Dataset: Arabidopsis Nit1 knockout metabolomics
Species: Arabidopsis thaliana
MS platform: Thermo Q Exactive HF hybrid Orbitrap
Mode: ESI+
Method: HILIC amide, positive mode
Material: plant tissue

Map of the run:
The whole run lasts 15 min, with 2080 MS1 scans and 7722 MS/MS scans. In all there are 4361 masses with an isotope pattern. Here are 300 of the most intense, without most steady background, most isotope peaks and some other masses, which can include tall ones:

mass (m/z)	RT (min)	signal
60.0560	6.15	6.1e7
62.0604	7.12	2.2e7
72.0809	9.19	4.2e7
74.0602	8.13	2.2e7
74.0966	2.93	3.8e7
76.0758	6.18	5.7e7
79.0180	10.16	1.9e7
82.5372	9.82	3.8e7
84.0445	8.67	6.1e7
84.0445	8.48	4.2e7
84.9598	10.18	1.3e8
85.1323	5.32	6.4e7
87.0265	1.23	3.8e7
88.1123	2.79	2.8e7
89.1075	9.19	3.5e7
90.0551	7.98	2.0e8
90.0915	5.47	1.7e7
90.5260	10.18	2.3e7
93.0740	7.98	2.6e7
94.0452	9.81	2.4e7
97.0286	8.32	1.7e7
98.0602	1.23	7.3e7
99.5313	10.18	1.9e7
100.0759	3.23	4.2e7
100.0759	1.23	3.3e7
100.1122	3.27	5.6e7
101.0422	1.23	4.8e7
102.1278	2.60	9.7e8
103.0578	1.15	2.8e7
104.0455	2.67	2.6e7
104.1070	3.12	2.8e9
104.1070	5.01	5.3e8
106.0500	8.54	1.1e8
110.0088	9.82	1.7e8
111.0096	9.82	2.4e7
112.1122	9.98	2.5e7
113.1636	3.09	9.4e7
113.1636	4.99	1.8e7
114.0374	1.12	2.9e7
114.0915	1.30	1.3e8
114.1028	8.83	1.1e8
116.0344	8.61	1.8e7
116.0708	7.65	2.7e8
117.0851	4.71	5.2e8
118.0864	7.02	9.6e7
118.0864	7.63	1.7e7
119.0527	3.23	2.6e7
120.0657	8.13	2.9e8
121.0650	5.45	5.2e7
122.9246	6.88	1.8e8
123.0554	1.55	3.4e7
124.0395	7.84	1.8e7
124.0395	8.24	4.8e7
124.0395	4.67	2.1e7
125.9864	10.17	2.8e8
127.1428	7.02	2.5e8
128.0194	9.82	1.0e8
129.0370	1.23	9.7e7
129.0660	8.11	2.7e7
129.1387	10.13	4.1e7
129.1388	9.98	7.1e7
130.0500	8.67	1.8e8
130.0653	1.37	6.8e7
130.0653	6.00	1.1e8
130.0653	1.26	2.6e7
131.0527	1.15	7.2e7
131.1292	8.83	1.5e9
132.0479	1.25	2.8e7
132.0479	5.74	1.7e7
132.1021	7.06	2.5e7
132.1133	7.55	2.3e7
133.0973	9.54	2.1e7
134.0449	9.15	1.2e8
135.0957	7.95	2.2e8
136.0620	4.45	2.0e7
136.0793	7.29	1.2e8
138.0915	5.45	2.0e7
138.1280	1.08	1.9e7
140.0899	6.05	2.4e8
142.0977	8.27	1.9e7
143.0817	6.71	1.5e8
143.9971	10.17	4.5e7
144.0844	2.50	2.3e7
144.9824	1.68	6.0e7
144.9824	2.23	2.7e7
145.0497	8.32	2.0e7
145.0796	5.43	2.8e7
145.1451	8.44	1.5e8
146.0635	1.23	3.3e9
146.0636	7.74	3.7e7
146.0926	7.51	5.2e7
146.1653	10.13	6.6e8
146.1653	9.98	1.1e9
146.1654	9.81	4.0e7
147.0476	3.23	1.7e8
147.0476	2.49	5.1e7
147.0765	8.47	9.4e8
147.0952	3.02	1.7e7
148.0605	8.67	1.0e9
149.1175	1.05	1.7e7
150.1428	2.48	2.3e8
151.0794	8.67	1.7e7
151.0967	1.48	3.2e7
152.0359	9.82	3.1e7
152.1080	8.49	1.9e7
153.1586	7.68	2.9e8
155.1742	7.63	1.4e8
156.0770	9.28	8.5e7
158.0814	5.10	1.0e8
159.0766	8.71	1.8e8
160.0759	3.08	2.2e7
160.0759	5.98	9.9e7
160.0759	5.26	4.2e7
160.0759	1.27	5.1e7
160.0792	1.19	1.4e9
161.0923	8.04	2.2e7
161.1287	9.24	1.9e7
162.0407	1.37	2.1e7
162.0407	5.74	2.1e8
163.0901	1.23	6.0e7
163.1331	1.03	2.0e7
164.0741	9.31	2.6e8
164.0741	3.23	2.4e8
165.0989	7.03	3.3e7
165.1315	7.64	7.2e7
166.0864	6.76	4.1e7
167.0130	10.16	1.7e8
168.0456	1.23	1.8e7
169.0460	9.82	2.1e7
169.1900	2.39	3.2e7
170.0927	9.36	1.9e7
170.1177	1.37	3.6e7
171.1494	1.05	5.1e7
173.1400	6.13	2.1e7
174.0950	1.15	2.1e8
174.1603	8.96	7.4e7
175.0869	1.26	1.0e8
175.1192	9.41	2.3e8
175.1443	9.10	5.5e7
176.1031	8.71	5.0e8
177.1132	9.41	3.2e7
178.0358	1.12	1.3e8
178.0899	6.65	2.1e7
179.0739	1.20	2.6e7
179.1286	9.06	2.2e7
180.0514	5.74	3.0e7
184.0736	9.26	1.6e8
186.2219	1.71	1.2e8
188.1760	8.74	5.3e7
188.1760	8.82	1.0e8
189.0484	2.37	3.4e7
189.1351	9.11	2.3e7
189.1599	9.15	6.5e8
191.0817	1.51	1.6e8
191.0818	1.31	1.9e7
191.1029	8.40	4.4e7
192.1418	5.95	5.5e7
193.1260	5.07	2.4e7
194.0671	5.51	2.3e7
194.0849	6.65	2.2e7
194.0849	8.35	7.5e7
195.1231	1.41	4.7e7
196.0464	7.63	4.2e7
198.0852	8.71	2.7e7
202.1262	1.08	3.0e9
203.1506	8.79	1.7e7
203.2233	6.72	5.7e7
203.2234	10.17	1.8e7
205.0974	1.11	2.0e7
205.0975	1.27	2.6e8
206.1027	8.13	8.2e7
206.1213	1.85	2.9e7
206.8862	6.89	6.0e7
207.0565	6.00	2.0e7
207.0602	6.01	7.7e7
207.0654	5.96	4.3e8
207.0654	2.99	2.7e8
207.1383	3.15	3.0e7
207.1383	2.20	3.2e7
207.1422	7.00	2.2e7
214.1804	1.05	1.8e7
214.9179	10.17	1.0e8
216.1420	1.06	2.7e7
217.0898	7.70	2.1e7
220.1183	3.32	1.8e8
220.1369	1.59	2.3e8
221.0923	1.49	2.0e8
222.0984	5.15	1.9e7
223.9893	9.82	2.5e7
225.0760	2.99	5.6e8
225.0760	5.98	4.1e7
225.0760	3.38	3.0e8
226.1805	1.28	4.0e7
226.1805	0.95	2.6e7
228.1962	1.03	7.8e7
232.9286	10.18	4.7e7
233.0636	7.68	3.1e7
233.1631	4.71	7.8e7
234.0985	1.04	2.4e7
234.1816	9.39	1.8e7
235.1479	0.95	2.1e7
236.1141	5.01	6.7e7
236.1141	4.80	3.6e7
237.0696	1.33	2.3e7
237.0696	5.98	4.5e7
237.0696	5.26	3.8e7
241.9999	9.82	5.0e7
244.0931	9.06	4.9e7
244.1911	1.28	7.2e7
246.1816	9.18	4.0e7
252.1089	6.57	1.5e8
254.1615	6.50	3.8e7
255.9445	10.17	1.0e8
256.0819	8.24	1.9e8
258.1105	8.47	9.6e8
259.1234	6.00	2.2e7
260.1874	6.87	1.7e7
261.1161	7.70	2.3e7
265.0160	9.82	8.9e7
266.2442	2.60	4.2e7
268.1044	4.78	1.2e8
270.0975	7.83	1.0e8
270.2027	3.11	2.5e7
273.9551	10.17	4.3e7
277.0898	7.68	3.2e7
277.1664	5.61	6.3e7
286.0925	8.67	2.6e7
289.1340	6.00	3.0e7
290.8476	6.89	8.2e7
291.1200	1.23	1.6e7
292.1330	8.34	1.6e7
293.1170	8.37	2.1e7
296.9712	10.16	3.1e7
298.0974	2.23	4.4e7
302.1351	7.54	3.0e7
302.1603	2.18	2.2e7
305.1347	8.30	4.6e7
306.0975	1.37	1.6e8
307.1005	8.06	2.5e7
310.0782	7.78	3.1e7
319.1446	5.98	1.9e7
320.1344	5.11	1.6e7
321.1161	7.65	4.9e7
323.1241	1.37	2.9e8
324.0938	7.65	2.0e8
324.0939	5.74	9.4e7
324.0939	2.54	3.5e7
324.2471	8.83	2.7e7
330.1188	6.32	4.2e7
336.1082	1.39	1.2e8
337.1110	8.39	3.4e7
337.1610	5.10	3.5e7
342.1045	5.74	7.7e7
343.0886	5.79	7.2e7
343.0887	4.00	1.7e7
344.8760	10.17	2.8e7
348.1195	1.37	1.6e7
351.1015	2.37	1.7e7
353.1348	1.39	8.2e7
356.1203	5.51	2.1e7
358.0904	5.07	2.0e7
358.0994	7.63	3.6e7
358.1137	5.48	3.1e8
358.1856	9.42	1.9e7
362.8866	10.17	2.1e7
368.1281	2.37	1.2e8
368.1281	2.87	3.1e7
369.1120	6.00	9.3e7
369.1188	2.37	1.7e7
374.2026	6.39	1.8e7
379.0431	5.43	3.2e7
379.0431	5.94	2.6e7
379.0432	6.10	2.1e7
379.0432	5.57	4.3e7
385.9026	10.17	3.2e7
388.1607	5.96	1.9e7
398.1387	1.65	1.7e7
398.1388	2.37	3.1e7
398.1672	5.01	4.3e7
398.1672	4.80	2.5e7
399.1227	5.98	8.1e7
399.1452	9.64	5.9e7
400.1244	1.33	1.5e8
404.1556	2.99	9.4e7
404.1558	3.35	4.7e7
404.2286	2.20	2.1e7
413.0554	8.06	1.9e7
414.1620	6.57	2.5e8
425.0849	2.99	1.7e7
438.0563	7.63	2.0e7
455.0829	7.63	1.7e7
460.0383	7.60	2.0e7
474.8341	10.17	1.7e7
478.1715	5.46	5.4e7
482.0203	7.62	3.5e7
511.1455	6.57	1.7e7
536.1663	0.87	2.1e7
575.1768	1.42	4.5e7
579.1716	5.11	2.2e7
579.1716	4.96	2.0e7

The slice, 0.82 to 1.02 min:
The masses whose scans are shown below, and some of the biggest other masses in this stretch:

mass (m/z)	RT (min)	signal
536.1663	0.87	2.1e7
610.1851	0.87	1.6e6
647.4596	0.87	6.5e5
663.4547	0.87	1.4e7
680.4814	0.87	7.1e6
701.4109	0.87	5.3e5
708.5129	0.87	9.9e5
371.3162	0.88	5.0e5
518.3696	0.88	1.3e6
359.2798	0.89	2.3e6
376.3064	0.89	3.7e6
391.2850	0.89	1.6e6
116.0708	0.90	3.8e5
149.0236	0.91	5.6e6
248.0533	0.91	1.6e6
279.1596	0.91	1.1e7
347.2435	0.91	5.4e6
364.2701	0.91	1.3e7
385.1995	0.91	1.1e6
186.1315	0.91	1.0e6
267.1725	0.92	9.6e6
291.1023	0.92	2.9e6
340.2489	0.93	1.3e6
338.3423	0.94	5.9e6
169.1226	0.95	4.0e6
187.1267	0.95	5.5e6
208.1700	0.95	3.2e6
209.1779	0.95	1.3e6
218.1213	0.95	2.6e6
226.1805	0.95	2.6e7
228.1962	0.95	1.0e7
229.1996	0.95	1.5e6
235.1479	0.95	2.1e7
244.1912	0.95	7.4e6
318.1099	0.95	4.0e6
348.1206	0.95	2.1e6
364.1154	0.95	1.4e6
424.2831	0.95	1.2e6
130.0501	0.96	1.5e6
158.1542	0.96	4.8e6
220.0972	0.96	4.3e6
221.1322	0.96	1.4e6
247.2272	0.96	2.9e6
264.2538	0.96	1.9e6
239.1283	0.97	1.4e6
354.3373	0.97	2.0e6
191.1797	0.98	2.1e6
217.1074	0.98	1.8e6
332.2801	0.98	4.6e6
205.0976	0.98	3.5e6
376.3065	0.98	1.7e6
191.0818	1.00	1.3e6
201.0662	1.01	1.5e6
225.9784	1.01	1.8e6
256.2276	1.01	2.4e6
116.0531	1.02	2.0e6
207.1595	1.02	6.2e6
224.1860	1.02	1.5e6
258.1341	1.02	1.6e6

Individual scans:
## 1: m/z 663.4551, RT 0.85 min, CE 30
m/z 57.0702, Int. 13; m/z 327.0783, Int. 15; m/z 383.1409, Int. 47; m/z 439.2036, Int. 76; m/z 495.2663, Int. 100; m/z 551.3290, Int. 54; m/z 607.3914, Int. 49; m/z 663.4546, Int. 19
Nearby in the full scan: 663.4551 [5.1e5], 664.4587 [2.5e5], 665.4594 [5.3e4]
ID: The ion is C42H64O4P+. Class: Organic phosphoric acids and derivatives.
Annotated peaks: 663.4546: C42H64O4P+ (precursor); 607.3914: C38H56O4P+ (loss of C4H8); 551.3290: C34H48O4P+ (loss of C8H16); 495.2663: C30H40O4P+ (loss of C12H24); 439.2036: C26H32O4P+; 383.1409: C22H24O4P+; 327.0783: C18H16O4P+; 57.0702: C4H9+

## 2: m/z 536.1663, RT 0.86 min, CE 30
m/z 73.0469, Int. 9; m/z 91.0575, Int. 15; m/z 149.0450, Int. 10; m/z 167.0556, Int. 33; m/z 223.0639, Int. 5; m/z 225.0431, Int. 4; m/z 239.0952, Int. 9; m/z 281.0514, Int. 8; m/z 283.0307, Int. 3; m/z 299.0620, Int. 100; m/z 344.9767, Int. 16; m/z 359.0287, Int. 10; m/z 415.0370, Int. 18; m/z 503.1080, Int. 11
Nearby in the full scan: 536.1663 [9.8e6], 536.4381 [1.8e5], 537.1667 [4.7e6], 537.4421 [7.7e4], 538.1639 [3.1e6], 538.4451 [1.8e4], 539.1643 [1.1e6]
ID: Likely siloxane background ion.

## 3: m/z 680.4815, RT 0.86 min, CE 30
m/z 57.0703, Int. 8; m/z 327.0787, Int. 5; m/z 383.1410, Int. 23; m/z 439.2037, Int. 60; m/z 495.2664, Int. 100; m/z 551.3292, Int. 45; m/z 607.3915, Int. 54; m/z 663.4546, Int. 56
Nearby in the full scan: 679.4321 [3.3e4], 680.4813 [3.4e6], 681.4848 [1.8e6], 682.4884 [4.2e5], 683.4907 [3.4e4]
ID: Elutes with scan 1, and together they fit one molecule, C42H63O4P, as [M+H]+ there and [M+NH4]+ here. Likely Tris(2,4-di-tert-butylphenyl)phosphate, CC(C)(C)c1ccc(OP(=O)(Oc2ccc(C(C)(C)C)cc2C(C)(C)C)Oc2ccc(C(C)(C)C)cc2C(C)(C)C)c(C(C)(C)C)c1 (C42H63O4P, [M+NH4]+). Class: Organic phosphoric acids and derivatives.
Structure candidates for C42H63O4P [M+NH4]+, most likely first: 0.84 Tris(2,4-di-tert-butylphenyl)phosphate, CC(C)(C)c1ccc(OP(=O)(Oc2ccc(C(C)(C)C)cc2C(C)(C)C)Oc2ccc(C(C)(C)C)cc2C(C)(C)C)c(C(C)(C)C)c1; 0.16 none of these
Annotated peaks: 663.4546: C42H64O4P+ (loss of NH3); 607.3915: C38H56O4P+ (loss of C4H11N); 551.3292: C34H48O4P+ (loss of C8H19N); 495.2664: C30H40O4P+ (loss of C12H27N); 439.2037: C26H32O4P+; 383.1410: C22H24O4P+; 327.0787: C18H16O4P+; 57.0703: C4H9+ from *C(C)(C)C

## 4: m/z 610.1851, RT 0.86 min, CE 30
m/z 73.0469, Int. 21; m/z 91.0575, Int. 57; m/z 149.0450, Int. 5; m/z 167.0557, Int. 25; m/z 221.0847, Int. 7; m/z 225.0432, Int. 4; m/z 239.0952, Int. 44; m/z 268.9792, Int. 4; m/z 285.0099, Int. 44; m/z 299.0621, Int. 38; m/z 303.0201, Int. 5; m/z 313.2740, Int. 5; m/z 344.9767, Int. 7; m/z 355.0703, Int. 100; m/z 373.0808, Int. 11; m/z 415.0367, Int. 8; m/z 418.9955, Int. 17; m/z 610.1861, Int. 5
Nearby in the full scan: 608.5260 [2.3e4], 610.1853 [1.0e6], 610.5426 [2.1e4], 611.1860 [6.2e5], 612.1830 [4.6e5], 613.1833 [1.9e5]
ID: Likely siloxane background ion.

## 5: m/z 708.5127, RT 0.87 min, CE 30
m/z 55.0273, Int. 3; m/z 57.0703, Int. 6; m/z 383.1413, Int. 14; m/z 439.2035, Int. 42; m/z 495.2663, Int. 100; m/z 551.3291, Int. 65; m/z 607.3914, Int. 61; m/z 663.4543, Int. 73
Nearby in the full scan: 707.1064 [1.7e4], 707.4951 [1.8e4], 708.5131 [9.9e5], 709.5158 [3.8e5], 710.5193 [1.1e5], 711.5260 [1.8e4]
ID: Candidate ion formulas, none certain: C44H71NO4P+ 0.37. Precursor loses C2H7N to 663.4543. Small ions: 57.0703 C4H9+.

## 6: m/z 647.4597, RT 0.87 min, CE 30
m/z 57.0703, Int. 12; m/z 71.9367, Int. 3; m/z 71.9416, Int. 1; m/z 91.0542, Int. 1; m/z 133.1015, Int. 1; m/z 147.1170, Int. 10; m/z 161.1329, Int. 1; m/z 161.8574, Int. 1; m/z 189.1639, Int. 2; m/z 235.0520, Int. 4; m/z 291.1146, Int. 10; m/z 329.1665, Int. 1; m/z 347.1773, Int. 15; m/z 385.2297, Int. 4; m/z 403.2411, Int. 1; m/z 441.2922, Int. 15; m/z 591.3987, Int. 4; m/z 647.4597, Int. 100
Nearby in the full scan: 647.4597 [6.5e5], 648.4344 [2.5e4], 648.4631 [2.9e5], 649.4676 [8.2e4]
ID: [M+H]+ of C42H63O3P; best candidate, uncertain: Irgafos 168, CC(C)(C)c1ccc(OP(Oc2ccc(C(C)(C)C)cc2C(C)(C)C)Oc2ccc(C(C)(C)C)cc2C(C)(C)C)c(C(C)(C)C)c1. Class: Benzene and substituted derivatives.
Structure candidates for C42H63O3P [M+H]+, most likely first: 0.61 Irgafos 168, CC(C)(C)c1ccc(OP(Oc2ccc(C(C)(C)C)cc2C(C)(C)C)Oc2ccc(C(C)(C)C)cc2C(C)(C)C)c(C(C)(C)C)c1; 0.04 tris(3,5-ditert-butylphenyl) phosphite, CC(C)(C)c1cc(OP(Oc2cc(C(C)(C)C)cc(C(C)(C)C)c2)Oc2cc(C(C)(C)C)cc(C(C)(C)C)c2)cc(C(C)(C)C)c1; 0.35 none of these
Annotated peaks: 647.4597: C42H64O3P+ (precursor); 591.3987: C38H56O3P+ (loss of C4H8); 403.2411: C24H36O3P+; 347.1773: C20H28O3P+; 291.1146: C16H20O3P+; 235.0520: C12H12O3P+; 189.1639: C14H21+; 161.1329: C12H17+; 147.1170: C11H15+; 133.1015: C10H13+; 91.0542: C7H7+; 57.0703: C4H9+

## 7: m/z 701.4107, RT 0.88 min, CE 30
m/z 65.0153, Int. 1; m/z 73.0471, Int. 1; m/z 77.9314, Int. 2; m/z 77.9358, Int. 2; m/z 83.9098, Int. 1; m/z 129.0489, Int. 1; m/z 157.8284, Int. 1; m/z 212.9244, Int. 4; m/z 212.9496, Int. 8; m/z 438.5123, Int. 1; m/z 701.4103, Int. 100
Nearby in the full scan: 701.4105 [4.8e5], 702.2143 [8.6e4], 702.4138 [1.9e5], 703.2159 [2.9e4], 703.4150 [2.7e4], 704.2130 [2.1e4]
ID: Comes out with scan 3, and the two masses fit one molecule, C42H63O4P, as [M+NH4]+ there and [M+K]+ here. That would make the ion C42H63KO4P+.

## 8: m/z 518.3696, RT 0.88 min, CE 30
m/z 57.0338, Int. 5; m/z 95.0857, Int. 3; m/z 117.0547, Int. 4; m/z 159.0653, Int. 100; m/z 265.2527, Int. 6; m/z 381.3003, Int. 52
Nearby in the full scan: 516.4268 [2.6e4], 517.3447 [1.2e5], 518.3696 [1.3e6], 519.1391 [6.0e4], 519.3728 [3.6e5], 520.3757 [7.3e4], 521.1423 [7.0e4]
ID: The ion is C27H52NO8+.
Annotated peaks: 381.3003: C23H41O4+ (loss of C4H11NO4); 265.2527: C18H33O+; 159.0653: C7H11O4+; 57.0338: C3H5O+

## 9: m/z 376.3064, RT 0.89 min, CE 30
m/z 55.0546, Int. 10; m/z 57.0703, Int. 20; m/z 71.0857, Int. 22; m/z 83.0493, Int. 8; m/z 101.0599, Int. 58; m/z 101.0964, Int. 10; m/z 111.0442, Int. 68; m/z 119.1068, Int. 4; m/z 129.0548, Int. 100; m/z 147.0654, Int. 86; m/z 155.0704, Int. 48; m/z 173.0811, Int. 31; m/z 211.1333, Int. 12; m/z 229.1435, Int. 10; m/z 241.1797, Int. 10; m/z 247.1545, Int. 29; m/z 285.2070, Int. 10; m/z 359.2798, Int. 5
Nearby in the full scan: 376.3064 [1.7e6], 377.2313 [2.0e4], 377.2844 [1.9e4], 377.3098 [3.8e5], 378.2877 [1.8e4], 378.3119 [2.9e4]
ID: Tentatively 1-O-(2-butoxyethyl) 6-O-(2-ethylhexyl) hexanedioate, CCCCOCCOC(=O)CCCCC(=O)OCC(CC)CCCC or a related isomer (C20H38O5, [M+NH4]+).
Structure candidates for C20H38O5 [M+NH4]+, most likely first: 0.34 1-O-(2-butoxyethyl) 6-O-(2-ethylhexyl) hexanedioate, CCCCOCCOC(=O)CCCCC(=O)OCC(CC)CCCC; 0.25 6-O-(2-butoxyethyl) 1-O-octyl hexanedioate, CCCCCCCCOC(=O)CCCCC(=O)OCCOCCCC; 0.41 none of these
Annotated peaks: 359.2798: C20H39O5+ (loss of NH3); 247.1545: C12H23O5+ (loss of C8H19N); 173.0811: C8H13O4+; 155.0704: C8H11O3+; 147.0654: C6H11O4+; 129.0548: C6H9O3+; 111.0442: C6H7O2+; 101.0964: C6H13O+; 101.0599: C5H9O2+; 83.0493: C5H7O+; 71.0857: C5H11+; 57.0703: C4H9+; 55.0546: C4H7+

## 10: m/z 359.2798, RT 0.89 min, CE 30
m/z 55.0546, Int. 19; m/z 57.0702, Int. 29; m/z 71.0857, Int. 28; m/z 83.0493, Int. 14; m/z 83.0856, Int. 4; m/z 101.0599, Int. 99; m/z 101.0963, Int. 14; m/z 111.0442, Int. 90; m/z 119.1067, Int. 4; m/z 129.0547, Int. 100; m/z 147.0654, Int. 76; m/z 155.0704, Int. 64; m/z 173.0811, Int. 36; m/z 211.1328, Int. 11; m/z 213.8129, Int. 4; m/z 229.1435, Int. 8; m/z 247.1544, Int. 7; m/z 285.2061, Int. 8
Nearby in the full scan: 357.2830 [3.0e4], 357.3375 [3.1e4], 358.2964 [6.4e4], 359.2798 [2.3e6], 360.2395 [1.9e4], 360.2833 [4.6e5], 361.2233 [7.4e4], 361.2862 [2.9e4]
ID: Elutes with scan 9, and together they fit one molecule, C20H38O5, as [M+NH4]+ there and [M+H]+ here. Tentatively 1-O-(2-butoxyethyl) 6-O-(2-ethylhexyl) hexanedioate, CCCCOCCOC(=O)CCCCC(=O)OCC(CC)CCCC or a related isomer (C20H38O5, [M+H]+).
Structure candidates for C20H38O5 [M+H]+, most likely first: 0.24 1-O-(2-butoxyethyl) 6-O-(2-ethylhexyl) hexanedioate, CCCCOCCOC(=O)CCCCC(=O)OCC(CC)CCCC; 0.20 6-O-(2-butoxyethyl) 1-O-octyl hexanedioate, CCCCCCCCOC(=O)CCCCC(=O)OCCOCCCC; 0.56 none of these
Annotated peaks: 285.2061: C16H29O4+ (loss of C4H10O); 247.1544: C12H23O5+ (loss of C8H16); 229.1435: C12H21O4+ (loss of C8H18O); 173.0811: C8H13O4+ (loss of C12H26O); 155.0704: C8H11O3+; 147.0654: C6H11O4+; 129.0547: C6H9O3+; 119.1067: C6H15O2+; 111.0442: C6H7O2+; 101.0963: C6H13O+; 101.0599: C5H9O2+; 83.0493: C5H7O+; 71.0857: C5H11+; 57.0702: C4H9+; 55.0546: C4H7+

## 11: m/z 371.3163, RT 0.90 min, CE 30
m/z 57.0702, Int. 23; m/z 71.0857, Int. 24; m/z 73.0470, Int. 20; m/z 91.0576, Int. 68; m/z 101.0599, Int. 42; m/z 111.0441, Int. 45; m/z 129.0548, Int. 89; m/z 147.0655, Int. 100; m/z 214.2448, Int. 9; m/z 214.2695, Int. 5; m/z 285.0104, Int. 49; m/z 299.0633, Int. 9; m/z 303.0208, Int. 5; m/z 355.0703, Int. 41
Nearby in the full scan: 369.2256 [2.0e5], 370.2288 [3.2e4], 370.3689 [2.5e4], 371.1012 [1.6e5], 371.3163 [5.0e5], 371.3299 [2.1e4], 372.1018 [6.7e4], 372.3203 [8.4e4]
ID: [M+H]+ of C22H42O4; best candidate, uncertain: Di(2-ethylhexyl) adipate, CCCCC(CC)COC(=O)CCCCC(=O)OCC(CC)CCCC. Class: Fatty Acyls. This scan alone may not settle the call.
Structure candidates for C22H42O4 [M+H]+, most likely first: 0.59 Di(2-ethylhexyl) adipate, CCCCC(CC)COC(=O)CCCCC(=O)OCC(CC)CCCC; 0.06 Dioctyl adipate, CCCCCCCCOC(=O)CCCCC(=O)OCCCCCCCC; 0.35 none of these
Annotated peaks: 147.0655: C6H11O4+; 129.0548: C6H9O3+; 111.0441: C6H7O2+; 101.0599: C5H9O2+; 71.0857: C5H11+; 57.0702: C4H9+

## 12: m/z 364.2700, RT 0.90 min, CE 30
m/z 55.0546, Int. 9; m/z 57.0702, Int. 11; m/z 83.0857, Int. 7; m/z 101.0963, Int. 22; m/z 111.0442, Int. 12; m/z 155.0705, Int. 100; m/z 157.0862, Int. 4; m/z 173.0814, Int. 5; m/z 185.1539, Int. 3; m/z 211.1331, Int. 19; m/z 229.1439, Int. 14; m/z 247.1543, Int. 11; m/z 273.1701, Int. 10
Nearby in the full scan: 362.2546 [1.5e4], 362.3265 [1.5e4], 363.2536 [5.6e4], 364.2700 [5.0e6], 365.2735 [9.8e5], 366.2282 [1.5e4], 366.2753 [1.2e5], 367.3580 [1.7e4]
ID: Ion C18H38NO6+, likely [M+NH4]+ of C18H34O6; structure open.
Annotated peaks: 247.1543: C12H23O5+ (loss of C6H15NO); 173.0814: C8H13O4+; 157.0862: C8H13O3+; 155.0705: C8H11O3+; 111.0442: C6H7O2+; 101.0963: C6H13O+; 83.0857: C6H11+; 57.0702: C4H9+; 55.0546: C4H7+

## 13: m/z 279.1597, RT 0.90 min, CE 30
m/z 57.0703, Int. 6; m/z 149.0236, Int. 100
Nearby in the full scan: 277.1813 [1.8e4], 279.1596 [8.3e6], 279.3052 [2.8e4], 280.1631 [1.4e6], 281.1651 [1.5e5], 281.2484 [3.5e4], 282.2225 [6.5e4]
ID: Tentatively Dibutyl phthalate, CCCCOC(=O)c1ccccc1C(=O)OCCCC or a related isomer (C16H22O4, [M+H]+). Class: Benzene and substituted derivatives.
Annotated peaks: 149.0236: C8H5O3+ (loss of C8H18O); 57.0703: C4H9+

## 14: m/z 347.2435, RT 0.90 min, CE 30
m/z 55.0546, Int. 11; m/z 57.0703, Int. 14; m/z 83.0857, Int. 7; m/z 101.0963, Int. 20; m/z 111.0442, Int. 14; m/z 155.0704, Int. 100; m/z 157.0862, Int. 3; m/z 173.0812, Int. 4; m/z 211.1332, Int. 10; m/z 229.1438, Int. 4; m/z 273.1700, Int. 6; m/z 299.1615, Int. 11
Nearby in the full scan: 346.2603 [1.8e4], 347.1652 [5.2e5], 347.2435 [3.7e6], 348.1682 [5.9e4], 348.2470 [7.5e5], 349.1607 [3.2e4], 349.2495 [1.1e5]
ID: Appears at about the same time as scan 12, and the two masses fit one molecule, C18H34O6, as [M+NH4]+ there and [M+H]+ here. [M+H]+ of C18H34O6; best candidate, uncertain: bis(2-butoxyethyl) hexanedioate, CCCCOCCOC(=O)CCCCC(=O)OCCOCCCC.
Structure candidates for C18H34O6 [M+H]+, most likely first: 0.56 bis(2-butoxyethyl) hexanedioate, CCCCOCCOC(=O)CCCCC(=O)OCCOCCCC; 0.04 bis(2-butan-2-yloxyethyl) hexanedioate, CCC(C)OCCOC(=O)CCCCC(=O)OCCOC(C)CC; 0.03 6-O-[2-(2-butoxyethoxy)ethyl] 1-O-butyl hexanedioate, CCCCOCCOCCOC(=O)CCCCC(=O)OCCCC; 0.37 none of these
Annotated peaks: 273.1700: C14H25O5+ (loss of C4H10O); 173.0812: C8H13O4+ (loss of C10H22O2); 155.0704: C8H11O3+; 111.0442: C6H7O2+; 101.0963: C6H13O+; 83.0857: C6H11+; 57.0703: C4H9+; 55.0546: C4H7+

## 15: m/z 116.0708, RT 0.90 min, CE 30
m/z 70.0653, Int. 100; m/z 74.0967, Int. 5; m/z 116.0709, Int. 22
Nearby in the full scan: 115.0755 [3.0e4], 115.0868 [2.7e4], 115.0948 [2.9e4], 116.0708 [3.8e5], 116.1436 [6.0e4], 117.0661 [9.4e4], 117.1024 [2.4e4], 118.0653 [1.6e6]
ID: Ion C5H10NO2+, likely [M+H]+ of C5H9NO2; structure open. Class: Carboxylic acids and derivatives.
Structure candidates for C5H9NO2 [M+H]+, most likely first: 0.36 Proline, O=C(O)C1CCCN1; 0.64 none of these
Annotated peaks: 116.0709: C5H10NO2+ (precursor); 70.0653: C4H8N+ (loss of CH2O2)

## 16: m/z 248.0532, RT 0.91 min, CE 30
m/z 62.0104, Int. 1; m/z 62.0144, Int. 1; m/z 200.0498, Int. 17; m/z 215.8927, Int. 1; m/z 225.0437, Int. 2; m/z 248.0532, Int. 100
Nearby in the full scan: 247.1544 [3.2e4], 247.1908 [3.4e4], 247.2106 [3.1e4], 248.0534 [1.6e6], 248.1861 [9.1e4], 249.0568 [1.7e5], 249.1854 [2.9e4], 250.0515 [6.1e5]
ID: Candidate ion formulas, none certain: C16H10NS+ 0.28. Precursor loses CH4S to 200.0498.

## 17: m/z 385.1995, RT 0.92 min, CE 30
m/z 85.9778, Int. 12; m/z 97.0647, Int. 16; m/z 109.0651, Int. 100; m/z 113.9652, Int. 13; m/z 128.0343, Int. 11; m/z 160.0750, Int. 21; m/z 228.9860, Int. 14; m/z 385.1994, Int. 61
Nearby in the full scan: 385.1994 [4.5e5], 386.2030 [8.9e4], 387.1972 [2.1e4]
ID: Comes out with scan 14, and together they fit one molecule, C18H34O6, as [M+H]+ there and [M+K]+ here. [M+K]+ of C18H34O6; best candidate, uncertain: bis(2-butoxyethyl) hexanedioate, CCCCOCCOC(=O)CCCCC(=O)OCCOCCCC. This ion alone may not settle the call.
Annotated peaks: 385.1994: C18H34KO6+ (precursor); 109.0651: C7H9O+; 97.0647: C6H9O+

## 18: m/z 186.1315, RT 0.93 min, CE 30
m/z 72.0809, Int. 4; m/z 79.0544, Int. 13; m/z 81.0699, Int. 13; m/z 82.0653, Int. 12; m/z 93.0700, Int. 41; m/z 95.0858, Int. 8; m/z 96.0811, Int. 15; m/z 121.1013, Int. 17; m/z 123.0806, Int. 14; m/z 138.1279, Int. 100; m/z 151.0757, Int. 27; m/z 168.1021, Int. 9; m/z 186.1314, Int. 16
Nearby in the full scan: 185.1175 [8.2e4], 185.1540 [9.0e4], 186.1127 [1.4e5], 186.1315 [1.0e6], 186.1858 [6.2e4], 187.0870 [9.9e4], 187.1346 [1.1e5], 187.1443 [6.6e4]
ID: Ion C10H20NS+, likely [M+H]+ of C10H19NS; structure open.
Structure candidates for C10H19NS [M+H]+, most likely first: 0.21 9-Methylthiononanenitrile, CSCCCCCCCCC#N; 0.79 none of these
Annotated peaks: 186.1314: C10H20NS+ (precursor); 138.1279: C9H16N+ (loss of CH4S); 121.1013: C9H13+; 96.0811: C6H10N+ (loss of C4H10S); 95.0858: C7H11+ (loss of C3H9NS); 93.0700: C7H9+; 82.0653: C5H8N+ (loss of C5H12S); 81.0699: C6H9+ (loss of C4H11NS); 79.0544: C6H7+; 72.0809: C4H10N+ (loss of C6H10S)

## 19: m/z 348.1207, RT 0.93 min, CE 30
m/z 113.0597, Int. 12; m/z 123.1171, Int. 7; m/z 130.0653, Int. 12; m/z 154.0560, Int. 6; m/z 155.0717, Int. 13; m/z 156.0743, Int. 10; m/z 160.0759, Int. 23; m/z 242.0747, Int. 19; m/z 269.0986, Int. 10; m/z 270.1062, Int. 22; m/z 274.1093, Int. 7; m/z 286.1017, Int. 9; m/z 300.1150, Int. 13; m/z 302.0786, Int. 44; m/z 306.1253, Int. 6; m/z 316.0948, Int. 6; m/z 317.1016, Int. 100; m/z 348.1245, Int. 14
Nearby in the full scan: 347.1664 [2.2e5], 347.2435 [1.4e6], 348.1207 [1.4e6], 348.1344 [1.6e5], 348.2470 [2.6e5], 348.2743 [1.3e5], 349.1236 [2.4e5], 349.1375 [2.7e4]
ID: Candidate ion formulas, none certain: C17H22N3OS2+ 0.50. Precursor loses C2H6O to 302.0786. Small ions: 130.0653 C9H8N+, 123.1171 C9H15+, 113.0597 C6H9O2+.

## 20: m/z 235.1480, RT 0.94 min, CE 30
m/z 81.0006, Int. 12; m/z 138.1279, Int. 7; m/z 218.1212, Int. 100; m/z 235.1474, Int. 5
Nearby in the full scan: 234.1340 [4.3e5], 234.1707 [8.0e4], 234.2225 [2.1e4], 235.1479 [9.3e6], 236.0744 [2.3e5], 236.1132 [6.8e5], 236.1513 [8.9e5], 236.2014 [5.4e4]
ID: [M+NH4]+ of C10H19NO2S; best candidate, uncertain: 9-methylsulfonylnonanenitrile, CS(=O)(=O)CCCCCCCCC#N. Class: Sulfonyls.
Structure candidates for C10H19NO2S [M+NH4]+, most likely first: 0.68 9-methylsulfonylnonanenitrile, CS(=O)(=O)CCCCCCCCC#N; 0.32 none of these
Annotated peaks: 235.1474: C10H23N2O2S+ (precursor); 218.1212: C10H20NO2S+ (loss of NH3); 138.1279: C9H16N+; 81.0006: CH5O2S+ (loss of C9H18N2)

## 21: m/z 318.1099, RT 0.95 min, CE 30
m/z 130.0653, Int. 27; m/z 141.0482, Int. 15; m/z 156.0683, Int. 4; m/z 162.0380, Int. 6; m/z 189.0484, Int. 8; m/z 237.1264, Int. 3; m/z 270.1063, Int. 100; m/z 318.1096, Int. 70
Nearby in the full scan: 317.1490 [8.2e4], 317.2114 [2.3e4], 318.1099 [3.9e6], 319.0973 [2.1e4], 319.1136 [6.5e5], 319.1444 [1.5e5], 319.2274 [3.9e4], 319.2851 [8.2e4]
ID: Ion C16H20N3S2+, likely [M+H]+ of C16H19N3S2; structure open.
Annotated peaks: 318.1096: C16H20N3S2+ (precursor); 270.1063: C15H16N3S+ (loss of CH4S); 189.0484: C10H9N2S+ (loss of C6H11NS); 162.0380: C9H8NS+ (loss of C7H12N2S); 141.0482: C6H9N2S+ (loss of C10H11NS); 130.0653: C9H8N+ (loss of C7H12N2S2)

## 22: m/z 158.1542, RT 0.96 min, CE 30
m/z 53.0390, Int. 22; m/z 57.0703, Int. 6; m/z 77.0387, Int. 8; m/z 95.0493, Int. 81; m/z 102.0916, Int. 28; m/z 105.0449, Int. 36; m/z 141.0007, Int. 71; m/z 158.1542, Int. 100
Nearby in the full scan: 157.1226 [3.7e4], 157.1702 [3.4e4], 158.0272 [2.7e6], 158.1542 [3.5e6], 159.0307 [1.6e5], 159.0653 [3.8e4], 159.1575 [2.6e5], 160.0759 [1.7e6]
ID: Ion C9H20NO+, likely [M+H]+ of C9H19NO; structure open. Much of the strong signal is not assigned to this ion.

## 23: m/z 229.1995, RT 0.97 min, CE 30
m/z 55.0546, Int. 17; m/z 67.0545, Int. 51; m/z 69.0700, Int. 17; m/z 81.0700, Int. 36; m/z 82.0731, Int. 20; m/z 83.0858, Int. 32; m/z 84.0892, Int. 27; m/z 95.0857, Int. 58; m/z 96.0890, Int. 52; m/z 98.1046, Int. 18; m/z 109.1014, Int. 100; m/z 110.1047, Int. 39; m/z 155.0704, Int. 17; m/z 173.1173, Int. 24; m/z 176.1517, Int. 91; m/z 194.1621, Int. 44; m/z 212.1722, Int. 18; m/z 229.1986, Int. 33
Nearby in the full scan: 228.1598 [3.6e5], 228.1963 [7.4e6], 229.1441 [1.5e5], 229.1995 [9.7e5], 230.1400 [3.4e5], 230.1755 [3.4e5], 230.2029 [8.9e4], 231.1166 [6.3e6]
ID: The ion is C13H26NO2+. The selected precursor is its M+1 isotope peak.

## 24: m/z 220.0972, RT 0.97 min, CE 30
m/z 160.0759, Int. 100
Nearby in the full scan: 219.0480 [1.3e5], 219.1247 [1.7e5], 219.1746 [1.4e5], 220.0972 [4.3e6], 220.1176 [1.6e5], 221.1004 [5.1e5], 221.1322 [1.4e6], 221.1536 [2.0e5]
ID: The ion is C12H14NO3+.
Annotated peaks: 160.0759: C10H10NO+ (loss of C2H4O2)

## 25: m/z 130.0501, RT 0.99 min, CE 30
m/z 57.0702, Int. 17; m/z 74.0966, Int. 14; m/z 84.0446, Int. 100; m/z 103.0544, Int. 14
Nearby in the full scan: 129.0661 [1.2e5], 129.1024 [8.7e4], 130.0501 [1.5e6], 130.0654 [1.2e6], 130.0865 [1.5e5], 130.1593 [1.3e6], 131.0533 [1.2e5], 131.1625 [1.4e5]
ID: The ion is C5H8NO3+. The spectrum may be mixed.
Annotated peaks: 84.0446: C4H6NO+ (loss of CH2O2)

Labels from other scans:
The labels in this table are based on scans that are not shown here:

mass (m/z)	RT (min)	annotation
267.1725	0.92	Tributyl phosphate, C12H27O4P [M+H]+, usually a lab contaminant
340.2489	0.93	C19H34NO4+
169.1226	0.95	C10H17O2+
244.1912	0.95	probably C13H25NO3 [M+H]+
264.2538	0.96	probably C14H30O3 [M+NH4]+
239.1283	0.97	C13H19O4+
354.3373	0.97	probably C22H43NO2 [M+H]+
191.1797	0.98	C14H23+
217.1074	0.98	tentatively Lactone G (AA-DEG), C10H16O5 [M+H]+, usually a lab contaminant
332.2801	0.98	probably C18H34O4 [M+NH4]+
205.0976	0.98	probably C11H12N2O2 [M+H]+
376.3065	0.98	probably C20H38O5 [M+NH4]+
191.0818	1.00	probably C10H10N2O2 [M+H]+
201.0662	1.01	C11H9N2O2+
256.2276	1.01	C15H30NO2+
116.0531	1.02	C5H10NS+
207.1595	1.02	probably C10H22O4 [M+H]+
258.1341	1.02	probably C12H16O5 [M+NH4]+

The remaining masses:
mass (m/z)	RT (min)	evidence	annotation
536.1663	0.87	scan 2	probably a siloxane background ion
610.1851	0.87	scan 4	probably a siloxane background ion
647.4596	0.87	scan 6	tentatively Irgafos 168, C42H63O3P [M+H]+, usually a lab contaminant
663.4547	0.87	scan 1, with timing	probably [M+H]+ of the molecule that gives 680.4814 (likely Tris(2,4-di-tert-butylphenyl)phosphate), usually a lab contaminant
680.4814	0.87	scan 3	likely Tris(2,4-di-tert-butylphenyl)phosphate, C42H63O4P [M+NH4]+, usually a lab contaminant
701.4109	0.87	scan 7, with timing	probably [M+K]+ of the molecule that gives 680.4814 (likely Tris(2,4-di-tert-butylphenyl)phosphate), usually a lab contaminant
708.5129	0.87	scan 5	no label
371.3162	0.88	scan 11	tentatively Di(2-ethylhexyl) adipate, C22H42O4 [M+H]+, usually a lab contaminant
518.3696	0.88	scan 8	C27H52NO8+
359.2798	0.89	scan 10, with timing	probably [M+H]+ of the molecule that gives 376.3064 (C20H38O5)
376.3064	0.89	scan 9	tentatively 1-O-(2-butoxyethyl) 6-O-(2-ethylhexyl) hexanedioate or an isomer, C20H38O5 [M+NH4]+
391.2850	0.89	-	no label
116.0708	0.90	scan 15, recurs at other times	probably C5H9NO2 [M+H]+ (perhaps background, or a peak's tail)
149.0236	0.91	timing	probably an in-source fragment of the molecule that gives 279.1596 (tentatively Dibutyl phthalate or an isomer), usually a lab contaminant
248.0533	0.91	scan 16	no label
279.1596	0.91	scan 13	tentatively Dibutyl phthalate or an isomer, C16H22O4 [M+H]+, usually a lab contaminant
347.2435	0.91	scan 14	tentatively bis(2-butoxyethyl) hexanedioate, C18H34O6 [M+H]+, usually a lab contaminant
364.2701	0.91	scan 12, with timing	probably [M+NH4]+ of the molecule that gives 347.2435 (tentatively bis(2-butoxyethyl) hexanedioate), usually a lab contaminant
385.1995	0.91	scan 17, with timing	probably [M+K]+ of the molecule that gives 347.2435 (tentatively bis(2-butoxyethyl) hexanedioate), usually a lab contaminant
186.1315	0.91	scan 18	probably C10H19NS [M+H]+
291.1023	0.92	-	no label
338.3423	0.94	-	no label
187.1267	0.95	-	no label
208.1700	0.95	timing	probably [M+H-2H2O]+ of the molecule that gives 244.1912 (C13H25NO3)
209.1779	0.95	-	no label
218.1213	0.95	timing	probably [M+H]+ of the molecule that gives 235.1479 (tentatively 9-methylsulfonylnonanenitrile)
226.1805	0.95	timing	probably [M+H-H2O]+ of the molecule that gives 244.1912 (C13H25NO3)
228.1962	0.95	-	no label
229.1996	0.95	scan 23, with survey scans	probably an isotope peak of 228.1962
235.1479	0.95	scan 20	tentatively 9-methylsulfonylnonanenitrile, C10H19NO2S [M+NH4]+
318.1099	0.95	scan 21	probably C16H19N3S2 [M+H]+
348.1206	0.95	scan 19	no label
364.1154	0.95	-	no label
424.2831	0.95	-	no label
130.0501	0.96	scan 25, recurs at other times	C5H8NO3+ (the spectrum may be mixed) (perhaps background, or a peak's tail)
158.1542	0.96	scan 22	probably C9H19NO [M+H]+ (the spectrum may be mixed)
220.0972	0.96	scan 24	C12H14NO3+
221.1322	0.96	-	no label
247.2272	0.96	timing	probably [M+H]+ of the molecule that gives 264.2538 (C14H30O3)
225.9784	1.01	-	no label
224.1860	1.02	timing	probably [M+NH4]+ of the molecule that gives 207.1595 (C10H22O4)

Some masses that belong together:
- At 0.87 min, 3 masses probably come from one molecule, likely Tris(2,4-di-tert-butylphenyl)phosphate (C42H63O4P), usually a lab contaminant: 680.4814 [M+NH4]+, 663.4547 [M+H]+ and 701.4109 [M+K]+.
- At 0.89 min, 2 masses probably come from one molecule, tentatively 1-O-(2-butoxyethyl) 6-O-(2-ethylhexyl) hexanedioate or an isomer (C20H38O5): 376.3064 [M+NH4]+ and 359.2798 [M+H]+.
- At 0.91 min, 2 masses probably come from one molecule, tentatively Dibutyl phthalate or an isomer (C16H22O4), usually a lab contaminant: 279.1596 [M+H]+ and 149.0236 fragment.
- At 0.91 min, 3 masses probably come from one molecule, tentatively bis(2-butoxyethyl) hexanedioate (C18H34O6), usually a lab contaminant: 347.2435 [M+H]+, 364.2701 [M+NH4]+ and 385.1995 [M+K]+.
- At 0.95 min, 2 masses probably come from one molecule, tentatively 9-methylsulfonylnonanenitrile (C10H19NO2S): 235.1479 [M+NH4]+ and 218.1213 [M+H]+.
- At 0.95 min, 3 masses probably come from one molecule, C13H25NO3: 244.1912 [M+H]+, 226.1805 [M+H-H2O]+ and 208.1700 [M+H-2H2O]+.
- At 0.96 min, 2 masses probably come from one molecule, C14H30O3: 264.2538 [M+NH4]+ and 247.2272 [M+H]+.
- At 1.02 min, 2 masses probably come from one molecule, C10H22O4: 207.1595 [M+H]+ and 224.1860 [M+NH4]+.